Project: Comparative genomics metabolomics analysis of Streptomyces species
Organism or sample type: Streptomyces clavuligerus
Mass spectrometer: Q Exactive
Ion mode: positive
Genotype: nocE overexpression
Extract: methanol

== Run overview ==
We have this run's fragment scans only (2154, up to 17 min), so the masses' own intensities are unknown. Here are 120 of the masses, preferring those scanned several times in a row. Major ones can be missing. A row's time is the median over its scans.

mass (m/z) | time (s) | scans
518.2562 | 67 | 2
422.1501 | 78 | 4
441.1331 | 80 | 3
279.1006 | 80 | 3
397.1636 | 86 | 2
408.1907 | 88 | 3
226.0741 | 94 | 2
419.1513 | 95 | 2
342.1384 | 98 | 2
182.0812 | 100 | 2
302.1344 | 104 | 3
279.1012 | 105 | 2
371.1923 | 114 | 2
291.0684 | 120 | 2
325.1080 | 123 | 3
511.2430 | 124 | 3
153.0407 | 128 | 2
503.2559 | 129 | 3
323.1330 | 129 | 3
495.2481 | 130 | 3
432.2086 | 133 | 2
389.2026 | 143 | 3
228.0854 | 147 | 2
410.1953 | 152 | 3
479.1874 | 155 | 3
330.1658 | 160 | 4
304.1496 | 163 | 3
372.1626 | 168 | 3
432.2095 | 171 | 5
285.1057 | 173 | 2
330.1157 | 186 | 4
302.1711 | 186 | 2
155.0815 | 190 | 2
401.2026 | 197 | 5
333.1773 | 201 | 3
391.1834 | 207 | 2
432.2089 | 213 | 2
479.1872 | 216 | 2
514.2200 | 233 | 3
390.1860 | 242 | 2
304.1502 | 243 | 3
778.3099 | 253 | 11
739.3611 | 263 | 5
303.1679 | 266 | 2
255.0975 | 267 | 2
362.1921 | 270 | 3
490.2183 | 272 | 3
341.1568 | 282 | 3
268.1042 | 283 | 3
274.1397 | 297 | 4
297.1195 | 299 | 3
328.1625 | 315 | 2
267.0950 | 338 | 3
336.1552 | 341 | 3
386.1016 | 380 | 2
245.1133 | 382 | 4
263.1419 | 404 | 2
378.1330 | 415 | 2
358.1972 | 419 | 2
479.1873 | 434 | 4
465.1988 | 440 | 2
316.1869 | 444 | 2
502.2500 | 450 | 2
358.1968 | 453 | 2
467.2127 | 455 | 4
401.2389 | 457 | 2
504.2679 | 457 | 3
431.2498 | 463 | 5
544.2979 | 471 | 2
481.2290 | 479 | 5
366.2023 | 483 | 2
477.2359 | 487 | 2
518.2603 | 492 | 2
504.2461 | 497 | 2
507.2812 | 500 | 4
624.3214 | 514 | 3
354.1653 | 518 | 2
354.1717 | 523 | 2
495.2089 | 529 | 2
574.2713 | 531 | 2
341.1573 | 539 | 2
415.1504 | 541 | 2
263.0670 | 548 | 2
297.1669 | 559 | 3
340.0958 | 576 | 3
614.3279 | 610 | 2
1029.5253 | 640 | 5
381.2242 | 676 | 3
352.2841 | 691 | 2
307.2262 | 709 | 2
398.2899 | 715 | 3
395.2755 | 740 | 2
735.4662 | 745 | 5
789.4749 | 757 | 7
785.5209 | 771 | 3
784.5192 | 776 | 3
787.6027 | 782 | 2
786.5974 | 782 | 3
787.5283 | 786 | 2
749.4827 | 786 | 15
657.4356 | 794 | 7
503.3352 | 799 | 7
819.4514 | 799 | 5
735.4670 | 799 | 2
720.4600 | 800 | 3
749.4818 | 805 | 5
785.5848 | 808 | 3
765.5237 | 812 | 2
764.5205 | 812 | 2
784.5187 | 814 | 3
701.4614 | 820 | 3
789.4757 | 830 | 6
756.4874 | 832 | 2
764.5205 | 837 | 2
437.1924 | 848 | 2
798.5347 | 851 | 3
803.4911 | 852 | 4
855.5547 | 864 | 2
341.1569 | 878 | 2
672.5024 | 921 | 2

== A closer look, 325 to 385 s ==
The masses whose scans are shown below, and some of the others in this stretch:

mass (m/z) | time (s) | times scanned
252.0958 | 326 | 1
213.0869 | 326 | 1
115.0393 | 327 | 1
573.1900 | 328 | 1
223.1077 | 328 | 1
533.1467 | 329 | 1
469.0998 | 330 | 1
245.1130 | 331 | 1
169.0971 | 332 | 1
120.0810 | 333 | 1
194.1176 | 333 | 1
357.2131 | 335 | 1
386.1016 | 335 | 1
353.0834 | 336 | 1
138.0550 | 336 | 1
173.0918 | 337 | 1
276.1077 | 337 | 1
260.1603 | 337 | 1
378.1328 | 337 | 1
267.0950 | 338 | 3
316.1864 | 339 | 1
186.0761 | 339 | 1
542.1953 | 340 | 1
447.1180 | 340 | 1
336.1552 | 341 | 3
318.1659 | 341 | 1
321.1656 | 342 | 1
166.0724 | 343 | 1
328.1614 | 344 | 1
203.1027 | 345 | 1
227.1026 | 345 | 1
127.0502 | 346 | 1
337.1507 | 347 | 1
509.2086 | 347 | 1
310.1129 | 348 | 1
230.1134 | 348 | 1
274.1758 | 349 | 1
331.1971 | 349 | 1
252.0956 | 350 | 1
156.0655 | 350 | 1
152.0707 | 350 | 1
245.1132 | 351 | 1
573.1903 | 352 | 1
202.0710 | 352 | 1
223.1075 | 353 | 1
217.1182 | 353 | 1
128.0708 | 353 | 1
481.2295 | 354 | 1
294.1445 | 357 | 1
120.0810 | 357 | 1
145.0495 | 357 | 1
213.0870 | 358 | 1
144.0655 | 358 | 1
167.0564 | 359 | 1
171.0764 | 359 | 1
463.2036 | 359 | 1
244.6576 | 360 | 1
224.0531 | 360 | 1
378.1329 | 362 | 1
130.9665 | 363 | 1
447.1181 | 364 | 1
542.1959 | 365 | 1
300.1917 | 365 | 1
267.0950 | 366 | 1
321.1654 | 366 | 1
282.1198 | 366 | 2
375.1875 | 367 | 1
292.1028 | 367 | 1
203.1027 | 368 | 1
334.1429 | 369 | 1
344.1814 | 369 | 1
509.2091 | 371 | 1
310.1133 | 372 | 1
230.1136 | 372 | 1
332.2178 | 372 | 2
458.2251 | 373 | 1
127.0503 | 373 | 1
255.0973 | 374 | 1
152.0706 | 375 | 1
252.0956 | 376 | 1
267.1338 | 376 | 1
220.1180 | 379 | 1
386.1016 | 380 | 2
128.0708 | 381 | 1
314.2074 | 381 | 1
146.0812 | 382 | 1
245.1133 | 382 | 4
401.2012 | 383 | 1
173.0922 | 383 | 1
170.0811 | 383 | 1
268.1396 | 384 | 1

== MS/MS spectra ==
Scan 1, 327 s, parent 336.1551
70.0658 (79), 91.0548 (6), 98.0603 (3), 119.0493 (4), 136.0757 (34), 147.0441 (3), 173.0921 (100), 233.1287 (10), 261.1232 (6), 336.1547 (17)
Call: Tentatively Tyr-Pro-Gly, NC(Cc1ccc(O)cc1)C(=O)N1CCCC1C(=O)NCC(=O)O or a related isomer (C16H21N3O5, [M+H]+). Class: Carboxylic acids and derivatives.
Peaks:
70.0658 C4H8N+
91.0548 C7H7+
119.0493 C8H7O+
136.0757 C8H10NO+
173.0921 C7H13N2O3+ (loss of C9H9NO2)
233.1287 C13H17N2O2+ (loss of C3H5NO3)
261.1232 C14H17N2O3+ (loss of C2H5NO2)
336.1547 C16H22N3O5+ precursor

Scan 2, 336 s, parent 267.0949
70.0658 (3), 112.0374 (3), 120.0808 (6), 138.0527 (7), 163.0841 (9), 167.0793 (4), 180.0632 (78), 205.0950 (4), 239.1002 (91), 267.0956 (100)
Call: Likely formula C10H16N2O5 ([M+Na]+, ion C10H16N2NaO5+). Class: Carboxylic acids and derivatives. This ion alone may not settle the call.
Peaks:
120.0808 C8H10N+ (loss of C2H6NNaO5)
138.0527 C5H9NNaO2+ (loss of C5H7NO3)
163.0841 C7H12N2NaO+ (loss of C3H4O4)
167.0793 C6H12N2NaO2+ (loss of C4H4O3)
180.0632 C7H11NNaO3+ (loss of C3H5NO2)
205.0950 C9H14N2NaO2+ (loss of CH2O3)
239.1002 C9H16N2NaO4+ (loss of CO)
267.0956 C10H16N2NaO5+ precursor

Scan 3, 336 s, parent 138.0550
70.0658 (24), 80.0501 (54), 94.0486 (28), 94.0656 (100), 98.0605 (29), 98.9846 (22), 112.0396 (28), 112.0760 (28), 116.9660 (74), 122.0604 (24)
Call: Composition C7H8NO2+; not identified further. Possibly formed in the source.
Peaks:
80.0501 C5H6N+ (loss of C2H2O2)
94.0656 C6H8N+ (loss of CO2)
112.0396 C5H6NO2+ (loss of C2H2)

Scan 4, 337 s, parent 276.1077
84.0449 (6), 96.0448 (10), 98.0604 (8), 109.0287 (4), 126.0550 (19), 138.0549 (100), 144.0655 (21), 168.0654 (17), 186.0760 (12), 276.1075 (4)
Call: Composition C11H18NO7+; not identified further. Class: Organooxygen compounds.
Peaks:
84.0449 C4H6NO+ (loss of C7H12O6)
96.0448 C5H6NO+ (loss of C6H12O6)
98.0604 C5H8NO+ (loss of C6H10O6)
126.0550 C6H8NO2+ (loss of C5H10O5)
138.0549 C7H8NO2+ (loss of C4H10O5)
144.0655 C6H10NO3+ (loss of C5H8O4)
168.0654 C8H10NO3+ (loss of C3H8O4)
186.0760 C8H12NO4+ (loss of C3H6O3)
276.1075 C11H18NO7+ precursor

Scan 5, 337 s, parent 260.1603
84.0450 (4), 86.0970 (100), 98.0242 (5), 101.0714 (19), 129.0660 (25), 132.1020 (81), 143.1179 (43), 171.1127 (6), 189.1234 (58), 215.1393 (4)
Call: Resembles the [M+H]+ spectrum of Gly-Ile (CCC(C)C(NC(=O)CN)C(=O)O, m/z 189.1234); the precursor differs by +C3H5NO. Formula C11H21N3O4, [M+H]+. The formula is firmer than the structure.
Peaks:
84.0450 C4H6NO+ (loss of C7H16N2O3)
86.0970 C5H12N+ (loss of C6H10N2O4)
132.1020 C6H14NO2+ (loss of C5H8N2O2)
143.1179 C7H15N2O+ (loss of C4H7NO3)
171.1127 C8H15N2O2+ (loss of C3H7NO2)
189.1234 C8H17N2O3+ (loss of C3H5NO)
215.1393 C10H19N2O3+ (loss of CH3NO)

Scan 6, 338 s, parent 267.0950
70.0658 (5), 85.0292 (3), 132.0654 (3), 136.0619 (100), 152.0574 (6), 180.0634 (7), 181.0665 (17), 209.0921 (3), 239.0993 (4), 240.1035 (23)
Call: Likely formula C10H16N2O5 ([M+Na]+, ion C10H16N2NaO5+). Class: Carboxylic acids and derivatives. This ion alone may not settle the call.
Peaks:
70.0658 C4H8N+ (loss of C6H8NNaO5)
180.0634 C7H11NNaO3+ (loss of C3H5NO2)

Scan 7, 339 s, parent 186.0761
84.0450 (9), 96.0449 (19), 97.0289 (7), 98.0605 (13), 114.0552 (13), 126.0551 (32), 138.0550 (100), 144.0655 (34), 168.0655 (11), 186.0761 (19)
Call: Composition C8H12NO4+; not identified further. Class: Organooxygen compounds.
Peaks:
84.0450 C4H6NO+ (loss of C4H6O3)
96.0449 C5H6NO+ (loss of C3H6O3)
97.0289 C5H5O2+ (loss of C3H7NO2)
98.0605 C5H8NO+ (loss of C3H4O3)
114.0552 C5H8NO2+ (loss of C3H4O2)
126.0551 C6H8NO2+ (loss of C2H4O2)
138.0550 C7H8NO2+ (loss of CH4O2)
144.0655 C6H10NO3+ (loss of C2H2O)
168.0655 C8H10NO3+ (loss of H2O)
186.0761 C8H12NO4+ precursor

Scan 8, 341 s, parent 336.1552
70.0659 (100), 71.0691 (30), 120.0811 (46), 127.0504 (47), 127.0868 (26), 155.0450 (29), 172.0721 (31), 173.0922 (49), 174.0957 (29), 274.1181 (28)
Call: Likely formula C16H21N3O5 ([M+H]+, ion C16H22N3O5+).
Peaks:
70.0659 C4H8N+
120.0811 C8H10N+
127.0504 C5H7N2O2+
127.0868 C6H11N2O+
155.0450 C6H7N2O3+ (loss of C10H15NO2)
172.0721 C6H10N3O3+ (loss of C10H12O2)
173.0922 C7H13N2O3+ (loss of C9H9NO2)

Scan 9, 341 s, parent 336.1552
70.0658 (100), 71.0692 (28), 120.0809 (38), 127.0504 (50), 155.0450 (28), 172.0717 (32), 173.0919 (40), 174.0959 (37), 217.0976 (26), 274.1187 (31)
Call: Likely formula C16H21N3O5 ([M+H]+, ion C16H22N3O5+).
Peaks:
70.0658 C4H8N+
120.0809 C8H10N+
127.0504 C5H7N2O2+
155.0450 C6H7N2O3+ (loss of C10H15NO2)
172.0717 C6H10N3O3+ (loss of C10H12O2)
173.0919 C7H13N2O3+ (loss of C9H9NO2)
217.0976 C12H13N2O2+ (loss of C4H9NO3)
274.1187 C14H16N3O3+ (loss of C2H6O2)

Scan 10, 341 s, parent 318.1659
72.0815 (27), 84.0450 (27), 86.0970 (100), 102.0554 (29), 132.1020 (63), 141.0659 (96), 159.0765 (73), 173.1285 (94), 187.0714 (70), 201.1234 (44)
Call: Likely formula C13H23N3O6 ([M+H]+, ion C13H24N3O6+).
Peaks:
72.0815 C4H10N+
84.0450 C4H6NO+
86.0970 C5H12N+
102.0554 C4H8NO2+
132.1020 C6H14NO2+ (loss of C7H10N2O4)
141.0659 C6H9N2O2+ (loss of C7H15NO4)
159.0765 C6H11N2O3+ (loss of C7H13NO3)
173.1285 C8H17N2O2+ (loss of C5H7NO4)
187.0714 C7H11N2O4+ (loss of C6H13NO2)
201.1234 C9H17N2O3+ (loss of C4H7NO3)

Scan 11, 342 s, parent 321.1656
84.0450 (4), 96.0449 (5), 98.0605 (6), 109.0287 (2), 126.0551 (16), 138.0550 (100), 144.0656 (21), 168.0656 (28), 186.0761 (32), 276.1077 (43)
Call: Composition C13H25N2O7+; not identified further. Class: Organooxygen compounds.
Peaks:
96.0449 C5H6NO+
98.0605 C5H8NO+
126.0551 C6H8NO2+ (loss of C7H17NO5)
138.0550 C7H8NO2+
144.0656 C6H10NO3+ (loss of C7H15NO4)
168.0656 C8H10NO3+
186.0761 C8H12NO4+ (loss of C5H13NO3)
276.1077 C11H18NO7+ (loss of C2H7N)

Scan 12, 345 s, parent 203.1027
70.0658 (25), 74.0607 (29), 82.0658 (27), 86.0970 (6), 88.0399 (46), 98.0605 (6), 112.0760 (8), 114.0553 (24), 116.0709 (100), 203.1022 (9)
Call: Composition C8H15N2O4+; not identified further.
Peaks:
70.0658 C4H8N+ (loss of C4H7NO4)
74.0607 C3H8NO+ (loss of C5H7NO3)
82.0658 C5H8N+ (loss of C3H7NO4)
86.0970 C5H12N+ (loss of C3H3NO4)
88.0399 C3H6NO2+ (loss of C5H9NO2)
98.0605 C5H8NO+ (loss of C3H7NO3)
112.0760 C6H10NO+ (loss of C2H5NO3)
114.0553 C5H8NO2+ (loss of C3H7NO2)
116.0709 C5H10NO2+ (loss of C3H5NO2)
203.1022 C8H15N2O4+ precursor
Ranked candidates for C8H14N2O4 [M+H]+:
Ser-Pro, NC(CO)C(=O)N1CCCC1C(=O)O (20%)
none of these (80%)

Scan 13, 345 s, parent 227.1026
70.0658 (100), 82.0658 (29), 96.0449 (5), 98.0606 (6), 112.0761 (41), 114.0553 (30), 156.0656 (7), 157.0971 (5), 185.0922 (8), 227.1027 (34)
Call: Composition C10H15N2O4+; not identified further. Class: Carboxylic acids and derivatives.
Peaks:
70.0658 C4H8N+ (loss of C6H7NO4)
82.0658 C5H8N+ (loss of C5H7NO4)
96.0449 C5H6NO+ (loss of C5H9NO3)
98.0606 C5H8NO+ (loss of C5H7NO3)
112.0761 C6H10NO+ (loss of C4H5NO3)
114.0553 C5H8NO2+ (loss of C5H7NO2)
156.0656 C7H10NO3+ (loss of C3H5NO)
157.0971 C7H13N2O2+ (loss of C3H2O2)
185.0922 C8H13N2O3+ (loss of C2H2O)
227.1027 C10H15N2O4+ precursor

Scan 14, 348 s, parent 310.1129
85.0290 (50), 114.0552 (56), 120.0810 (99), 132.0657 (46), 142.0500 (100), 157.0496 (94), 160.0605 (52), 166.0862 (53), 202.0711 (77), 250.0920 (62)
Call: Likely formula C11H19NO9 ([M+H]+, ion C11H20NO9+).
Peaks:
85.0290 C4H5O2+
114.0552 C5H8NO2+ (loss of C6H12O7)
120.0810 C8H10N+
132.0657 C5H10NO3+ (loss of C6H10O6)
142.0500 C6H8NO3+ (loss of C5H12O6)
157.0496 C7H9O4+ (loss of C4H11NO5)
160.0605 C6H10NO4+ (loss of C5H10O5)
166.0862 C9H12NO2+
202.0711 C8H12NO5+ (loss of C3H8O4)
250.0920 C9H16NO7+ (loss of C2H4O2)

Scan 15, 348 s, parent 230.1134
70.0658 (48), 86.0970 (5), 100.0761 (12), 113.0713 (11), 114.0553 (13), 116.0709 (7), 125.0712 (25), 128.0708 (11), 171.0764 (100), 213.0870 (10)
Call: Composition C9H16N3O4+; not identified further. Class: Carboxylic acids and derivatives.
Peaks:
70.0658 C4H8N+ (loss of C5H8N2O4)
86.0970 C5H12N+ (loss of C4H4N2O4)
100.0761 C5H10NO+ (loss of C4H6N2O3)
113.0713 C5H9N2O+ (loss of C4H7NO3)
114.0553 C5H8NO2+ (loss of C4H8N2O2)
116.0709 C5H10NO2+ (loss of C4H6N2O2)
125.0712 C6H9N2O+ (loss of C3H7NO3)
128.0708 C6H10NO2+ (loss of C3H6N2O2)
171.0764 C7H11N2O3+ (loss of C2H5NO)
213.0870 C9H13N2O4+ (loss of NH3)

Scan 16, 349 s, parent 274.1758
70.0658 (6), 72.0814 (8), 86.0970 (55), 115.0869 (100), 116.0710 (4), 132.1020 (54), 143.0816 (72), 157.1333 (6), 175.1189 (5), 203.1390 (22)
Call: Likely formula C12H23N3O4 ([M+H]+, ion C12H24N3O4+).
Peaks:
70.0658 C4H8N+
72.0814 C4H10N+
86.0970 C5H12N+ (loss of C7H12N2O4)
115.0869 C5H11N2O+ (loss of C7H13NO3)
116.0710 C5H10NO2+ (loss of C7H14N2O2)
132.1020 C6H14NO2+ (loss of C6H10N2O2)
143.0816 C6H11N2O2+ (loss of C6H13NO2)
157.1333 C8H17N2O+ (loss of C4H7NO3)
203.1390 C9H19N2O3+ (loss of C3H5NO)
Ranked candidates for C12H23N3O4 [M+H]+:
Ala-Ala-Leu, CC(C)CC(NC(=O)C(C)NC(=O)C(C)N)C(=O)O (19%)
Ala-Ala-Ile, CCC(C)C(NC(=O)C(C)NC(=O)C(C)N)C(=O)O (14%)
none of these (67%)

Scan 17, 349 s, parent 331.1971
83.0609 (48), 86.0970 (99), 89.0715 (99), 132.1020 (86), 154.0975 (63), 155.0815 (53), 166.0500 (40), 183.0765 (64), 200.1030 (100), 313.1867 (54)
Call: Likely formula C14H26N4O5 ([M+H]+, ion C14H27N4O5+). Class: Polypeptides.
Peaks:
83.0609 C4H7N2+
86.0970 C5H12N+
89.0715 C3H9N2O+
132.1020 C6H14NO2+ (loss of C8H13N3O3)
154.0975 C7H12N3O+ (loss of C7H15NO4)
155.0815 C7H11N2O2+ (loss of C7H16N2O3)
166.0500 C8H8NO3+
183.0765 C8H11N2O3+ (loss of C6H16N2O2)
200.1030 C8H14N3O3+ (loss of C6H13NO2)
313.1867 C14H25N4O4+ (loss of H2O)

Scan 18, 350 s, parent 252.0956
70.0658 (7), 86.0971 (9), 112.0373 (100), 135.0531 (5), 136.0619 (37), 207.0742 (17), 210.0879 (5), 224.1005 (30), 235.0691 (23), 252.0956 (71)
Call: Composition C9H15N3NaO4+; not identified further. Class: Carboxylic acids and derivatives. This ion alone may not settle the call.
Peaks:
70.0658 C4H8N+ (loss of C5H7N2NaO4)
86.0971 C5H12N+ (loss of C4H3N2NaO4)
112.0373 C3H7NNaO2+ (loss of C6H8N2O2)
135.0531 C5H8N2NaO+ (loss of C4H7NO3)
207.0742 C8H12N2NaO3+ (loss of CH3NO)
210.0879 C9H12N3O3+
224.1005 C8H15N3NaO3+ (loss of CO)
235.0691 C9H12N2NaO4+ (loss of NH3)
252.0956 C9H15N3NaO4+ precursor

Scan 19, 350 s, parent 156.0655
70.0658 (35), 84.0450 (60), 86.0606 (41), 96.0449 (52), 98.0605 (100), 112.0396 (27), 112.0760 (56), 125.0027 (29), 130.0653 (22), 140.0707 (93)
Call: Composition C7H10NO3+; not identified further.
Peaks:
70.0658 C4H8N+ (loss of C3H2O3)
84.0450 C4H6NO+ (loss of C3H4O2)
86.0606 C4H8NO+ (loss of C3H2O2)
96.0449 C5H6NO+ (loss of C2H4O2)
98.0605 C5H8NO+ (loss of C2H2O2)
112.0396 C5H6NO2+ (loss of C2H4O)
112.0760 C6H10NO+ (loss of CO2)

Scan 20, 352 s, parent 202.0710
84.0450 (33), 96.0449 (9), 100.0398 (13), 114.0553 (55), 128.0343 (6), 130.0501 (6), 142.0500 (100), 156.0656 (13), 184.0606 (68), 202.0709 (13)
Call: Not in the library, but it fragments like N-acetyl-dl-glutamic acid (CC(=O)NC(CCC(=O)O)C(=O)O) offset by +12.0000 = +C. Likely C8H11NO5, observed as [M+H]+. The link is tentative.
Peaks:
84.0450 C4H6NO+ (loss of C4H6O4)
96.0449 C5H6NO+ (loss of C3H6O4)
100.0398 C4H6NO2+ (loss of C4H6O3)
114.0553 C5H8NO2+ (loss of C3H4O3)
128.0343 C5H6NO3+ (loss of C3H6O2)
130.0501 C5H8NO3+ (loss of C3H4O2)
142.0500 C6H8NO3+ (loss of C2H4O2)
156.0656 C7H10NO3+ (loss of CH2O2)
184.0606 C8H10NO4+ (loss of H2O)
202.0709 C8H12NO5+ precursor

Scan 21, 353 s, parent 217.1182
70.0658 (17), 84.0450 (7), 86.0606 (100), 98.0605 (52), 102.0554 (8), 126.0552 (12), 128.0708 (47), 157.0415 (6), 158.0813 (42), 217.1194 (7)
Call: Likely formula C9H16N2O4 ([M+H]+, ion C9H17N2O4+).
Peaks:
70.0658 C4H8N+ (loss of C5H9NO4)
84.0450 C4H6NO+ (loss of C5H11NO3)
86.0606 C4H8NO+ (loss of C5H9NO3)
98.0605 C5H8NO+ (loss of C4H9NO3)
102.0554 C4H8NO2+ (loss of C5H9NO2)
126.0552 C6H8NO2+ (loss of C3H9NO2)
128.0708 C6H10NO2+ (loss of C3H7NO2)
158.0813 C7H12NO3+ (loss of C2H5NO)
217.1194 C9H17N2O4+ precursor
Ranked candidates for C9H16N2O4 [M+H]+:
CC(=O)NCCCC(=O)NC(C)C(=O)O (in silico) (9%)
4-(3-acetamidopropanoylamino)butanoic acid, CC(=O)NCCC(=O)NCCCC(=O)O (in silico) (6%)
none of these (85%)

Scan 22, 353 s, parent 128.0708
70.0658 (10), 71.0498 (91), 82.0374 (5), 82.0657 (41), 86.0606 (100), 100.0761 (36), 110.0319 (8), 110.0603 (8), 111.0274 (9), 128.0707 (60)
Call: Composition C6H10NO2+; not identified further. Possibly formed in the source.
Peaks:
70.0658 C4H8N+ (loss of C2H2O2)
71.0498 C4H7O+ (loss of C2H3NO)
82.0657 C5H8N+ (loss of CH2O2)
86.0606 C4H8NO+ (loss of C2H2O)
100.0761 C5H10NO+ (loss of CO)
110.0603 C6H8NO+ (loss of H2O)
128.0707 C6H10NO2+ precursor

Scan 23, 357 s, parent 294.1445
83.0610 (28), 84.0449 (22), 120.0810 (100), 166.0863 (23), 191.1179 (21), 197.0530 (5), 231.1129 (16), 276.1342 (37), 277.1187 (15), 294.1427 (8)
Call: Tentatively Gln-Phe, NC(=O)CCC(N)C(=O)NC(Cc1ccccc1)C(=O)O or a related isomer (C14H19N3O4, [M+H]+). Class: Carboxylic acids and derivatives.
Peaks:
83.0610 C4H7N2+
84.0449 C4H6NO+
120.0810 C8H10N+ (loss of C6H10N2O4)
166.0863 C9H12NO2+ (loss of C5H8N2O2)
191.1179 C11H15N2O+ (loss of C3H5NO3)
231.1129 C13H15N2O2+ (loss of CH5NO2)
276.1342 C14H18N3O3+ (loss of H2O)
277.1187 C14H17N2O4+ (loss of NH3)
294.1427 C14H20N3O4+ precursor

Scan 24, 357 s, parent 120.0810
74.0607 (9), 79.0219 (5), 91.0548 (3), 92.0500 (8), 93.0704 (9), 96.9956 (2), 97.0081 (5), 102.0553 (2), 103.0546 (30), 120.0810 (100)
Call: Composition C8H10N+; not identified further. A better scan would help confirm this.
Peaks:
91.0548 C7H7+ (loss of CH3N)
92.0500 C6H6N+ (loss of C2H4)
93.0704 C7H9+ (loss of HCN)
103.0546 C8H7+ (loss of NH3)
120.0810 C8H10N+ precursor

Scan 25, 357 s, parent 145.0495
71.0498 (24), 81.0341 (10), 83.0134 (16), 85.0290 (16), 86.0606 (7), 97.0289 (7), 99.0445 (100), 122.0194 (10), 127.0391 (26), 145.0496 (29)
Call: Composition C6H9O4+; not identified further.
Peaks:
71.0498 C4H7O+ (loss of C2H2O3)
81.0341 C5H5O+ (loss of CH2O2 + H2O)
83.0134 C4H3O2+ (loss of C2H6O2)
85.0290 C4H5O2+ (loss of C2H4O2)
97.0289 C5H5O2+ (loss of CH4O2)
99.0445 C5H7O2+ (loss of CH2O2)
127.0391 C6H7O3+ (loss of H2O)
145.0496 C6H9O4+ precursor

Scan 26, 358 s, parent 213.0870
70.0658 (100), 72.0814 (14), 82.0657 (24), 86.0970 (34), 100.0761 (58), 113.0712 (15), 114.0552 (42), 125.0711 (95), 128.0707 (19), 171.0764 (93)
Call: Likely formula C9H12N2O4 ([M+H]+, ion C9H13N2O4+). Class: Carboxylic acids and derivatives.
Peaks:
70.0658 C4H8N+ (loss of C5H5NO4)
72.0814 C4H10N+ (loss of C5H3NO4)
82.0657 C5H8N+ (loss of C4H5NO4)
100.0761 C5H10NO+ (loss of C4H3NO3)
113.0712 C5H9N2O+ (loss of C4H4O3)
114.0552 C5H8NO2+ (loss of C4H5NO2)
125.0711 C6H9N2O+ (loss of C3H4O3)
128.0707 C6H10NO2+ (loss of C3H3NO2)
171.0764 C7H11N2O3+ (loss of C2H2O)

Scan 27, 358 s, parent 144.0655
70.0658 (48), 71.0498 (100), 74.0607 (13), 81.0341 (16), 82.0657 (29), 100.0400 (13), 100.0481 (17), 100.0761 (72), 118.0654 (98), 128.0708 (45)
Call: Composition C6H10NO3+; not identified further.
Peaks:
70.0658 C4H8N+ (loss of C2H2O3)
71.0498 C4H7O+ (loss of C2H3NO2)
74.0607 C3H8NO+ (loss of C3H2O2)
81.0341 C5H5O+ (loss of CH5NO2)
82.0657 C5H8N+ (loss of CH2O3)
100.0400 C4H6NO2+ (loss of C2H4O)
100.0761 C5H10NO+ (loss of CO2)

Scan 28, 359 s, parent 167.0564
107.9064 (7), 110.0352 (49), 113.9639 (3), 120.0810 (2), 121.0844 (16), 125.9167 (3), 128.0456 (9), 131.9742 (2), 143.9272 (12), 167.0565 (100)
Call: Likely formula C6H6N4O2 ([M+H]+, ion C6H7N4O2+).
Peaks:
110.0352 C4H4N3O+ (loss of C2H3NO)
128.0456 C4H6N3O2+ (loss of C2HN)
167.0565 C6H7N4O2+ precursor
Ranked candidates for C6H6N4O2 [M+H]+:
1-Methylxanthine, Cn1c(=O)[nH]c2nc[nH]c2c1=O (48%)
3-imino-5-methylpyrrolo[3,4-c]pyrazole-4,6-diol, Cn1c(O)c2c(c1O)C(=N)N=N2 (7%)
none of these (45%)

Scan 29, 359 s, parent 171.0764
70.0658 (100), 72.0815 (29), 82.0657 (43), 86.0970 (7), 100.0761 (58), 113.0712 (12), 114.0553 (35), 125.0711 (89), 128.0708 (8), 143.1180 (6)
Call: Composition C7H11N2O3+; not identified further.
Peaks:
70.0658 C4H8N+ (loss of C3H3NO3)
72.0815 C4H10N+ (loss of C3HNO3)
82.0657 C5H8N+ (loss of C2H3NO3)
100.0761 C5H10NO+ (loss of C2HNO2)
113.0712 C5H9N2O+ (loss of C2H2O2)
114.0553 C5H8NO2+ (loss of C2H3NO)
125.0711 C6H9N2O+ (loss of CH2O2)
128.0708 C6H10NO2+ (loss of HNCO)

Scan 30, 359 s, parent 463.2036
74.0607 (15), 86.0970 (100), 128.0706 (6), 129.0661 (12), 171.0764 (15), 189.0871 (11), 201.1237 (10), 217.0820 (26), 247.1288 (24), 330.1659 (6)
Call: Likely formula C18H30N4O10 ([M+H]+, ion C18H31N4O10+). Class: Polypeptides.
Peaks:
74.0607 C3H8NO+
86.0970 C5H12N+
128.0706 C6H10NO2+
129.0661 C5H9N2O2+
171.0764 C7H11N2O3+
189.0871 C7H13N2O4+
201.1237 C9H17N2O3+
217.0820 C8H13N2O5+
247.1288 C10H19N2O5+
330.1659 C14H24N3O6+ (loss of C4H7NO4)
Ranked candidates for C18H30N4O10 [M+H]+:
Asp-Leu-Thr-Asp, CC(C)CC(NC(=O)C(N)CC(=O)O)C(=O)NC(C(=O)NC(CC(=O)O)C(=O)O)C(C)O (12%)
CC(C)CC(N)C(=O)NC(CC(=O)O)C(=O)NC(C(=O)NC(CC(=O)O)C(=O)O)C(C)O (in silico) (9%)
none of these (79%)

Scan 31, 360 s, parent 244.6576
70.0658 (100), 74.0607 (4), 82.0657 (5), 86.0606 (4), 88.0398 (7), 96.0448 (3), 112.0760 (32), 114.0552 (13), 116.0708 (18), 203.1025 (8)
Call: Not annotated.

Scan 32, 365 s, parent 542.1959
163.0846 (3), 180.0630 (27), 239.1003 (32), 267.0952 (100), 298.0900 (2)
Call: Tentative formulas, best first: C27H32N3O7S+ 0.15.

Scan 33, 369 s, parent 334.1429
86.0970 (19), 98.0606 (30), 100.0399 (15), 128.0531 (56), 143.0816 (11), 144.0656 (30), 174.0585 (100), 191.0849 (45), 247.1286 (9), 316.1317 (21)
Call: Likely formula C13H23N3O5S ([M+H]+, ion C13H24N3O5S+). Class: Carboxylic acids and derivatives.
Peaks:
86.0970 C5H12N+
98.0606 C5H8NO+
100.0399 C4H6NO2+
128.0531 C6H10NS+
143.0816 C6H11N2O2+ (loss of C7H13NO3S)
144.0656 C6H10NO3+ (loss of C7H14N2O2S)
174.0585 C7H12NO2S+ (loss of C6H12N2O3)
191.0849 C7H15N2O2S+ (loss of C6H9NO3)
247.1286 C10H19N2O5+ (loss of C3H5NS)
Ranked candidates for C13H23N3O5S [M+H]+:
CC1(C)SC(CNC(=O)CCCC(N)C(=O)O)NC1C(=O)O (in silico) (18%)
none of these (82%)

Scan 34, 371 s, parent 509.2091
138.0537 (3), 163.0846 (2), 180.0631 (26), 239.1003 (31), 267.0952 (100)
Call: Best ion formula, uncertain: C19H33N4O12+. A better scan would help confirm this.

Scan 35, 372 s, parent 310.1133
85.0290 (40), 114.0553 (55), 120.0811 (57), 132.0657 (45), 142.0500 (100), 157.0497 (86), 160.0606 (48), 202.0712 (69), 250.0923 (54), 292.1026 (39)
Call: Likely formula C11H19NO9 ([M+H]+, ion C11H20NO9+).
Peaks:
85.0290 C4H5O2+
114.0553 C5H8NO2+ (loss of C6H12O7)
120.0811 C8H10N+
132.0657 C5H10NO3+ (loss of C6H10O6)
142.0500 C6H8NO3+ (loss of C5H12O6)
157.0497 C7H9O4+ (loss of C4H11NO5)
160.0606 C6H10NO4+ (loss of C5H10O5)
202.0712 C8H12NO5+ (loss of C3H8O4)
250.0923 C9H16NO7+ (loss of C2H4O2)
292.1026 C11H18NO8+ (loss of H2O)

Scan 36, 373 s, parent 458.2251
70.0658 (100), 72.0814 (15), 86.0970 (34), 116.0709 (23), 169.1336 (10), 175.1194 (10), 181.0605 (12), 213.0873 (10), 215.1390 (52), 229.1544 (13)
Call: Likely formula C19H31N5O8 ([M+H]+, ion C19H32N5O8+).
Peaks:
70.0658 C4H8N+
72.0814 C4H10N+
86.0970 C5H12N+
116.0709 C5H10NO2+
169.1336 C9H17N2O+
175.1194 C6H15N4O2+
181.0605 C8H9N2O3+
213.0873 C9H13N2O4+
215.1390 C10H19N2O3+
229.1544 C11H21N2O3+
Ranked candidates for C19H31N5O8 [M+H]+:
CC(C)C(NC(=O)C1CCCN1C(=O)C(CC(=O)O)NC(=O)C(N)CCC(N)=O)C(=O)O (in silico) (11%)
none of these (89%)

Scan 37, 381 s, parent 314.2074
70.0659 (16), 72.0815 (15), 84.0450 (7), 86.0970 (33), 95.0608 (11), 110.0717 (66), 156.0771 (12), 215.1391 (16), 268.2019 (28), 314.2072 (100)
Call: Level 3: related to the [M+H]+ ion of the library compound, CCCCCCCCC(=O)NC(Cc1c[nH]cn1)C(=O)O, with +H2O (+18.0106 Da). Ion formula C15H28N3O4+. The formula is firmer than the structure.
Peaks:
70.0659 C4H8N+
72.0815 C4H10N+
84.0450 C4H6NO+
86.0970 C5H12N+
95.0608 C5H7N2+
110.0717 C5H8N3+
156.0771 C6H10N3O2+ (loss of C9H18O2)
268.2019 C14H26N3O2+ (loss of CH2O2)
314.2072 C15H28N3O4+ precursor

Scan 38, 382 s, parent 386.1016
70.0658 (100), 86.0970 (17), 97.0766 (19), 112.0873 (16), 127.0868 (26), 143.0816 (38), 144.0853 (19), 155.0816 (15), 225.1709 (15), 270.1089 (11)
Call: By mass alone: 155.0816 C7H11N2O2+, 143.0816 C6H11N2O2+, 127.0868 C6H11N2O+, 112.0873 C5H10N3+, 97.0766 C5H9N2+, 86.0970 C5H12N+, 70.0658 C4H8N+. Commonly read as 86.0970 (leucine or isoleucine immonium), 70.0658 (proline immonium), though other structures fit.

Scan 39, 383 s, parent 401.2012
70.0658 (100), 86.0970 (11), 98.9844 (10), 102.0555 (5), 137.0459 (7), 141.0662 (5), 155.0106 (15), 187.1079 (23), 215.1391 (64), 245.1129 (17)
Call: Likely formula C17H28N4O7 ([M+H]+, ion C17H29N4O7+). Class: Polypeptides.
Peaks:
70.0658 C4H8N+
86.0970 C5H12N+
102.0555 C4H8NO2+
137.0459 C5H5N4O+
141.0662 C6H9N2O2+
187.1079 C8H15N2O3+
215.1391 C10H19N2O3+ (loss of C7H10N2O4)
245.1129 C10H17N2O5+ (loss of C7H12N2O2)
Ranked candidates for C17H28N4O7 [M+H]+:
CC(C)C(NC(=O)C1CCCN1C(=O)C(CCC(=O)O)NC(=O)CN)C(=O)O (in silico) (13%)
none of these (87%)

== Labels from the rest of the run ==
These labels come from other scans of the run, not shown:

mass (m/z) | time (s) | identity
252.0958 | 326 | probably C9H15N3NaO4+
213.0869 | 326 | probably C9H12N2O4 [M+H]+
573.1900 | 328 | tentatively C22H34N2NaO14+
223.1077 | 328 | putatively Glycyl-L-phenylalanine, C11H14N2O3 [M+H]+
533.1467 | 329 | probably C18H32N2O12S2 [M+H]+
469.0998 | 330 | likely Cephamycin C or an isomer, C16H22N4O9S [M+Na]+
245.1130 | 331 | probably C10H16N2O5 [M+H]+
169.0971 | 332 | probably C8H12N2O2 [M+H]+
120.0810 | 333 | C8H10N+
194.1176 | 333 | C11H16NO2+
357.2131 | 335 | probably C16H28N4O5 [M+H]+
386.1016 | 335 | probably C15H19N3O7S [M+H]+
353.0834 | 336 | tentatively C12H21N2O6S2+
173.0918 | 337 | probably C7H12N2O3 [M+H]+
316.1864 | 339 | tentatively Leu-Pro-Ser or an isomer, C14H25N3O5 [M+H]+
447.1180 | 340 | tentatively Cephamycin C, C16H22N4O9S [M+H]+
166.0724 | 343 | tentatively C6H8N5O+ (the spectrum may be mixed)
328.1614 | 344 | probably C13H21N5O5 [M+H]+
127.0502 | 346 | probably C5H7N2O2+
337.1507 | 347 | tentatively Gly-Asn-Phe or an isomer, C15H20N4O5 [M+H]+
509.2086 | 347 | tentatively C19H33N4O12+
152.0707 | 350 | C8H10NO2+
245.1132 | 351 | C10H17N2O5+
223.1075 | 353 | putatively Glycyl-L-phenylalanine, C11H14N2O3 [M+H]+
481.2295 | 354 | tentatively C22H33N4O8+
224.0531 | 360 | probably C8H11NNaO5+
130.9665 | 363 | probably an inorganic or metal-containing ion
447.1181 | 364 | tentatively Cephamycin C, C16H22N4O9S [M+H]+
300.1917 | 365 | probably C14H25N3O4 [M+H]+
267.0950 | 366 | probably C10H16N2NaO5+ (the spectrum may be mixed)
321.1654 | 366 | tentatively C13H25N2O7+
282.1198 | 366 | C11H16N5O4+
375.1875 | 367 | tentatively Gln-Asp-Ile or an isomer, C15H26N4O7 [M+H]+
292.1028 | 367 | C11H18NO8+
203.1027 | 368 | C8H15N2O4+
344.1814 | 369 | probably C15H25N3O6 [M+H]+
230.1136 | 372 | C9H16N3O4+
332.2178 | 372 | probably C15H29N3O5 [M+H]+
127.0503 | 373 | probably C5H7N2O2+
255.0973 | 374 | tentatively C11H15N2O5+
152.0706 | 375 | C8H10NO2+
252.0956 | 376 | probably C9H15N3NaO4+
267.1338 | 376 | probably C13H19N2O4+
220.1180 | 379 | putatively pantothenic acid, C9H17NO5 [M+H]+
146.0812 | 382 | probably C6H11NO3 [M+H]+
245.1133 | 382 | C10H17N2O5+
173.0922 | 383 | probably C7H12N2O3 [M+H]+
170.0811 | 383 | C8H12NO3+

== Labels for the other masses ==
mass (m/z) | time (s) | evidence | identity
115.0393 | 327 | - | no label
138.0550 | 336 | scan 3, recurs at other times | C7H8NO2+ (perhaps background, or a peak's tail)
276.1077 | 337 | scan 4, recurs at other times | C11H18NO7+ (perhaps background, or a peak's tail)
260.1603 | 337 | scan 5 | probably C11H21N3O4 [M+H]+
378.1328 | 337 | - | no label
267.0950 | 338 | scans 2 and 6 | probably C10H16N2O5 [M+Na]+
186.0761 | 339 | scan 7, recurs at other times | C8H12NO4+ (perhaps background, or a peak's tail)
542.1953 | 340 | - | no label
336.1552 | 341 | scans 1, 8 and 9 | tentatively Tyr-Pro-Gly or an isomer, C16H21N3O5 [M+H]+
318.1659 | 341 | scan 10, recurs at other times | probably C13H23N3O6 [M+H]+ (perhaps background, or a peak's tail)
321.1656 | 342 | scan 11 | C13H25N2O7+
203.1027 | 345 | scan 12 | C8H15N2O4+
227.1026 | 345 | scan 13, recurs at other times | C10H15N2O4+ (perhaps background, or a peak's tail)
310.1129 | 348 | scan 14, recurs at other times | probably C11H19NO9 [M+H]+ (perhaps background, or a peak's tail)
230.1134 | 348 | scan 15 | C9H16N3O4+
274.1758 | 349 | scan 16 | probably C12H23N3O4 [M+H]+
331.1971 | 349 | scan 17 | probably C14H26N4O5 [M+H]+
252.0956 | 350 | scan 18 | probably C9H15N3NaO4+
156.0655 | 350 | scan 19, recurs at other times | C7H10NO3+ (perhaps background, or a peak's tail)
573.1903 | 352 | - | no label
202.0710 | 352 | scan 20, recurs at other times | probably C8H11NO5 [M+H]+ (perhaps background, or a peak's tail)
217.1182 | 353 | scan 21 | probably C9H16N2O4 [M+H]+
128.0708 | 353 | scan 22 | C6H10NO2+
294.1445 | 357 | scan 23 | tentatively Gln-Phe or an isomer, C14H19N3O4 [M+H]+
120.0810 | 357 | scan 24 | probably C8H10N+
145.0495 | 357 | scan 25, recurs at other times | C6H9O4+ (perhaps background, or a peak's tail)
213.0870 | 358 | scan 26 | probably C9H12N2O4 [M+H]+
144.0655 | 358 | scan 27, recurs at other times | C6H10NO3+ (perhaps background, or a peak's tail)
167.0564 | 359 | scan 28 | probably C6H6N4O2 [M+H]+
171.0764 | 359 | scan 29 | C7H11N2O3+
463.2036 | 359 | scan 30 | probably C18H30N4O10 [M+H]+
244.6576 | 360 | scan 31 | no label
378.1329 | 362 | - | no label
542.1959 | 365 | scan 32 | no label
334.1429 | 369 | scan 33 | probably C13H23N3O5S [M+H]+
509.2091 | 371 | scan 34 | tentatively C19H33N4O12+
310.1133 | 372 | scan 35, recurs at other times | probably C11H19NO9 [M+H]+ (perhaps background, or a peak's tail)
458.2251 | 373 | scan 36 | probably C19H31N5O8 [M+H]+
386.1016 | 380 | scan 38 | no label
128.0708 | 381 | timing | probably [M+H-H2O]+ of the molecule that gives 146.0812 (C6H11NO3)
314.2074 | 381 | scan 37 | C15H28N3O4+
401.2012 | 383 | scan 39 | probably C17H28N4O7 [M+H]+
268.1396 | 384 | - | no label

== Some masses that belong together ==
- At 382 s, 2 masses probably come from one molecule, C6H11NO3: 146.0812 [M+H]+ and 128.0708 [M+H-H2O]+.